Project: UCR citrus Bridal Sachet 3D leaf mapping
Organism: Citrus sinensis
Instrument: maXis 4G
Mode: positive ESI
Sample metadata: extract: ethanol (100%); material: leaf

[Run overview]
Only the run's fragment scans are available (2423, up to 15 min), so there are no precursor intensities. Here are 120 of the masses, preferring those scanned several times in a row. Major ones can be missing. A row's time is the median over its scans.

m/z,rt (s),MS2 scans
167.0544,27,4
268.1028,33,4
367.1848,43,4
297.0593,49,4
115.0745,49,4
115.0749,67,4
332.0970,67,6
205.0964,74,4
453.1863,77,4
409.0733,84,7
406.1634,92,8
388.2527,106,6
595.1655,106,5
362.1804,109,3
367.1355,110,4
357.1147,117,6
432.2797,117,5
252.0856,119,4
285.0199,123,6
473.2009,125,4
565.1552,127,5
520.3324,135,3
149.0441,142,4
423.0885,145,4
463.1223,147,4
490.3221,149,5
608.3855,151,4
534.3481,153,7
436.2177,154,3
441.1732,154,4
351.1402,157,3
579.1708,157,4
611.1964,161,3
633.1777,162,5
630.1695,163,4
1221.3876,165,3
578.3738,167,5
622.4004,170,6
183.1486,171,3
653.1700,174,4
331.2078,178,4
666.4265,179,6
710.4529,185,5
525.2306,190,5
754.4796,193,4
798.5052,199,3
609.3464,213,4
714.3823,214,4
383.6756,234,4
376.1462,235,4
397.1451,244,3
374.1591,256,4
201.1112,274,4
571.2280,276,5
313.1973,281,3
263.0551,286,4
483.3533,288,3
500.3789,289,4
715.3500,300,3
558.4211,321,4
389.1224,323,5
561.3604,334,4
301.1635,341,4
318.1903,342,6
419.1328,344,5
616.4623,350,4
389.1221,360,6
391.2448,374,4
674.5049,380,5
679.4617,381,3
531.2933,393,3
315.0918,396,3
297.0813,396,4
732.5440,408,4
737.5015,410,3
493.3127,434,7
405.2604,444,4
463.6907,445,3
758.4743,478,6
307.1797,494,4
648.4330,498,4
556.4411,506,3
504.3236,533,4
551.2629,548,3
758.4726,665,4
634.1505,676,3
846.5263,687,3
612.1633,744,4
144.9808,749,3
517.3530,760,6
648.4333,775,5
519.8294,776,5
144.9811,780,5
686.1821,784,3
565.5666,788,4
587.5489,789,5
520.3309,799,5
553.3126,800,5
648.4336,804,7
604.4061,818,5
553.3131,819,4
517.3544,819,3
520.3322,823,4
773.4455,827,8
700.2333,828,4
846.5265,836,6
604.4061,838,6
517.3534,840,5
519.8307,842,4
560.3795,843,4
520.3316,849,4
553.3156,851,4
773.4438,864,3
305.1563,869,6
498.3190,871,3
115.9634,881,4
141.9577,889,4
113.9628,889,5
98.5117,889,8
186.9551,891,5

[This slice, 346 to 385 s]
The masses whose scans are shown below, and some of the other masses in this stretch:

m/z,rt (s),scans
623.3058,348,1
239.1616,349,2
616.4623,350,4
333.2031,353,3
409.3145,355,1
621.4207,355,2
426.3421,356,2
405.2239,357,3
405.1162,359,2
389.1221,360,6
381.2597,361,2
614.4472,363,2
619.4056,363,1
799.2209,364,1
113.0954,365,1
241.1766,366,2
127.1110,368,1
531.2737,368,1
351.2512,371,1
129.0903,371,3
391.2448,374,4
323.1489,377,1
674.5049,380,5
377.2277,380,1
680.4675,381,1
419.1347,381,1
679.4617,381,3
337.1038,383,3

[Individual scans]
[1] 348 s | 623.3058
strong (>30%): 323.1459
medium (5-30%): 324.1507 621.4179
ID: Best ion formula, uncertain: C30H48NaO12+.

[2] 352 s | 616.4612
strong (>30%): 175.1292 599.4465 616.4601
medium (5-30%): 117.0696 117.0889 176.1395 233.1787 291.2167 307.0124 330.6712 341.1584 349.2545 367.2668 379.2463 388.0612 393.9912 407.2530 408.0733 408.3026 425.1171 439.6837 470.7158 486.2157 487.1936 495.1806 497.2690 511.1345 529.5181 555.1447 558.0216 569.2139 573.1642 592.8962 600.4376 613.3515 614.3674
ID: Best ion formula, uncertain: C30H66NO11+. This scan alone may not settle the call.

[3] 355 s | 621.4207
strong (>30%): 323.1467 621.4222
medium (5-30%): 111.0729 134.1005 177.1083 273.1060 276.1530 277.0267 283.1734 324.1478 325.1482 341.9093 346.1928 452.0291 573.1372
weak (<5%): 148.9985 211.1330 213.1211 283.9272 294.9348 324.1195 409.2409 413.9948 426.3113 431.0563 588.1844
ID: Best ion formula, uncertain: C30H62NaO11+. Another ion of the same compound would help confirm this.

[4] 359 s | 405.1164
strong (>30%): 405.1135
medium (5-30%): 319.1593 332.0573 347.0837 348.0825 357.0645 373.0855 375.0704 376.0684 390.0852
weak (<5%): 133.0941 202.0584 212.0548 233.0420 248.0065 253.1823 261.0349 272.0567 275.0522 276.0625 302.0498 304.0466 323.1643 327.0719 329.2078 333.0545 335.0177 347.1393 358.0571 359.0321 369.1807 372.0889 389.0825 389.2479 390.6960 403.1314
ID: Best ion formula, uncertain: C20H21O9+.

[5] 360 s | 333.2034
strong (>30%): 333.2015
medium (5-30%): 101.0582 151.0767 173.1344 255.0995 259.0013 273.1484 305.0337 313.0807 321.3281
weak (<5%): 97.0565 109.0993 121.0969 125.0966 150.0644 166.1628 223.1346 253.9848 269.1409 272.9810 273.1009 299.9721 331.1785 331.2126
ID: Best ion formula, uncertain: C20H29O4+. This scan alone may not settle the call.

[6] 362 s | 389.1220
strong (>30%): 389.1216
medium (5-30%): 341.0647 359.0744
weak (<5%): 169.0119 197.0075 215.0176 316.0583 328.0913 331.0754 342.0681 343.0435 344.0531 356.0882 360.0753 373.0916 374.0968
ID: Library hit: 5-Demethylnobiletin; C20H20O8; [M+H]+; COc1ccc(-c2cc(=O)c3c(O)c(OC)c(OC)c(OC)c3o2)cc1OC. (Phenylpropanoids and polyketides > Flavonoids).
Peaks:
- 169.0119: C7H5O5+
- 197.0075: C8H5O6+
- 215.0176: C8H7O7+
- 341.0647: C18H13O7+
- 359.0744: C18H15O8+
- 373.0916: C19H17O8+
- 389.1216: precursor

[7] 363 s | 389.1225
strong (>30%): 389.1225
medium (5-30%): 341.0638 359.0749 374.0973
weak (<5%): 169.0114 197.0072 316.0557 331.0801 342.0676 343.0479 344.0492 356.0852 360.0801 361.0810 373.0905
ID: [M+H]+, C20H20O8, COc1ccc(-c2cc(=O)c3c(O)c(OC)c(OC)c(OC)c3o2)cc1OC, 5-Demethylnobiletin [level 2]. Compound class: Phenylpropanoids and polyketides > Flavonoids.
Peaks:
- 169.0114: C7H5O5+
- 197.0072: C8H5O6+
- 331.0801: C17H15O7+
- 341.0638: C18H13O7+
- 359.0749: C18H15O8+
- 373.0905: C19H17O8+
- 389.1225: precursor

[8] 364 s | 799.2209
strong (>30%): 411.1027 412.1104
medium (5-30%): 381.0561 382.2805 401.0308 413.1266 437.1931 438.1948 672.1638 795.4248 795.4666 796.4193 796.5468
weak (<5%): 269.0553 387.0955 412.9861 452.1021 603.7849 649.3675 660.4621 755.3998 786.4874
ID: Elutes with scan 6, and together they fit one molecule, C20H20O8, as [M+H]+ there and [2M+Na]+ here. So this ion is probably C40H40NaO16+.
Peaks:
- 269.0553: C17H10NaO2+
- 387.0955: C25H16NaO3+

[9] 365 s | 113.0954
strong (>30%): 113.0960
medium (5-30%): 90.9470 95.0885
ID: Composition C7H13O+; not identified further. This scan alone may not settle the call.

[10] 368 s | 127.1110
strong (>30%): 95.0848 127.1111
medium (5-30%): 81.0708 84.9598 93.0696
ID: Composition C8H15O+; not identified further.
Peaks:
- 81.0708: C6H9+
- 93.0696: C7H9+
- 95.0848: C7H11+
- 127.1111: precursor

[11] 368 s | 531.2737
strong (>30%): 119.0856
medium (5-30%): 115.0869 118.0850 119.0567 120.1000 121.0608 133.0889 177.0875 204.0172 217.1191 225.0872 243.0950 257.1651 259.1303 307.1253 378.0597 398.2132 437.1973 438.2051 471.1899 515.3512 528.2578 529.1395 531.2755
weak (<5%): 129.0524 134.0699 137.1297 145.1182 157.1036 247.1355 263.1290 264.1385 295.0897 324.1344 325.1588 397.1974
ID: Fragments with one fitting formula: 120.1000 C5H14NO2+, 119.0856 C9H11+, 118.0850 C5H12NO2+, 115.0869 C5H11N2O+. No confident formula. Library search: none.

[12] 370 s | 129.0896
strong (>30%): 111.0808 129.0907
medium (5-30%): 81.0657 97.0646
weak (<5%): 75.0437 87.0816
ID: Best ion formula, uncertain: C7H13O2+.
Chance of each structure for C7H12O2 [M+H]+:
- CC1CCC(=O)OC1C: 7%
- 2-methoxycyclohex-2-en-1-ol, COC1=CCCCC1O: 3%
- not listed: 90%
Peaks:
- 75.0437: C3H7O2+
- 87.0816: C5H11O+
- 97.0646: C6H9O+
- 111.0808: C7H11O+
- 129.0907: precursor

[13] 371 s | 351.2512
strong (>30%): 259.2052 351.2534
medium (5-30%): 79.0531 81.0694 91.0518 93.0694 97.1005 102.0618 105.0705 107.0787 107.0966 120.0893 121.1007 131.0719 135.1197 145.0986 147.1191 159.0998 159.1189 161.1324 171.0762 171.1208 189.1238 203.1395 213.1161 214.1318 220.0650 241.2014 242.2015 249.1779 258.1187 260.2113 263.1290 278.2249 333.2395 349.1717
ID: Tentatively the lipid MG 18:4 (C21H34O4, [M+H]+).

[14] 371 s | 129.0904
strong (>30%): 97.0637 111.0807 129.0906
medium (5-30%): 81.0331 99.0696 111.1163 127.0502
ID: Best ion formula, uncertain: C7H13O2+.
Peaks:
- 81.0331: C5H5O+
- 97.0637: C6H9O+
- 111.0807: C7H11O+
- 129.0906: precursor

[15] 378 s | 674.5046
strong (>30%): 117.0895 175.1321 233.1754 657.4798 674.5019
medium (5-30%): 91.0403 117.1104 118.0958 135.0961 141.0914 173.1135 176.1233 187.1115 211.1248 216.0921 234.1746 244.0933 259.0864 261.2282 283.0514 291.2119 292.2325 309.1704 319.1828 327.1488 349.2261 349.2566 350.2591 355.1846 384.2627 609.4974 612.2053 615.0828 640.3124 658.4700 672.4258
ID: Composition C33H72NO12+; not identified further. Another ion of the same compound would help confirm this.
Peaks:
- 117.0895: C6H13O2+
- 141.0914: C8H13O2+
- 175.1321: C9H19O3+
- 187.1115: C13H15O+
- 233.1754: C12H25O4+
- 291.2119: C22H27+
- 309.1704: C17H25O5+
- 349.2566: C18H37O6+
- 657.4798: C33H69O12+
- 658.4700: C32H68NO12+
- 674.5019: precursor

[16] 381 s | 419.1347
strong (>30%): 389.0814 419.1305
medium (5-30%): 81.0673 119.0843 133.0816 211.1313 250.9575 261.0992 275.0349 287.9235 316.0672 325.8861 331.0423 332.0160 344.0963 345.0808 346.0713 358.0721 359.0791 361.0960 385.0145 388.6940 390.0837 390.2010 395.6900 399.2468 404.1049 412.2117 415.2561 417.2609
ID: Best ion formula, uncertain: C21H23O9+.

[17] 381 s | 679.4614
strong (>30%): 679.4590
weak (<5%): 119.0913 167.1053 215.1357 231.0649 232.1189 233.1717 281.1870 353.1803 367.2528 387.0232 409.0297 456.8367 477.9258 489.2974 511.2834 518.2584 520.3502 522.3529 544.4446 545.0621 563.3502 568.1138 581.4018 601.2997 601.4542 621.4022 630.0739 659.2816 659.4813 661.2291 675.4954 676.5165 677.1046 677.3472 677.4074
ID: Best ion formula, uncertain: C33H68NaO12+. Another ion of the same compound would help confirm this.

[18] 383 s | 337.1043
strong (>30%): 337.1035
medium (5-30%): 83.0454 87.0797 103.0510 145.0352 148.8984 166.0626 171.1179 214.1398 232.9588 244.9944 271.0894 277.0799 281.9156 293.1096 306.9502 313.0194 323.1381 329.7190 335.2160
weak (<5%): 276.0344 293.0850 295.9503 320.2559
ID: Best ion formula, uncertain: C18H18NaO5+. Another ion of the same compound would help confirm this.

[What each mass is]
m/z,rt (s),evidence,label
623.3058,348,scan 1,tentatively C30H48NaO12+
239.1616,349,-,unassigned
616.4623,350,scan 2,tentatively C30H66NO11+
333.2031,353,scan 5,tentatively C20H29O4+
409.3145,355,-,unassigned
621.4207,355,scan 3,tentatively C30H62NaO11+
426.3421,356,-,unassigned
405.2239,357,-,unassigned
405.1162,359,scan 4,tentatively C20H21O9+
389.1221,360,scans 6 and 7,"putatively 5-Demethylnobiletin, C20H20O8 [M+H]+"
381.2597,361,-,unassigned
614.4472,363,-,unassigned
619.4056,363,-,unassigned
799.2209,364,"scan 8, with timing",probably [2M+Na]+ of the molecule that gives 389.1221 (putatively 5-Demethylnobiletin)
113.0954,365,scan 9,probably C7H13O+
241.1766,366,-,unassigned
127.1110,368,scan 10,C8H15O+
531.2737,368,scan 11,unassigned
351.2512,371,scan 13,"tentatively MG 18:4, C21H34O4 [M+H]+"
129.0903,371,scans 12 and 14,tentatively C7H13O2+
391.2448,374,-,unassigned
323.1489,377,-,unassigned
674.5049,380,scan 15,probably C33H72NO12+
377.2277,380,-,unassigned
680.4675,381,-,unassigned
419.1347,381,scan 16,tentatively C21H23O9+
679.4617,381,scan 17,tentatively C33H68NaO12+
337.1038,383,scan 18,tentatively C18H18NaO5+

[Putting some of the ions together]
- At 360 s, 2 masses probably come from one molecule, putatively 5-Demethylnobiletin (C20H20O8): 389.1221 [M+H]+ and 799.2209 [2M+Na]+.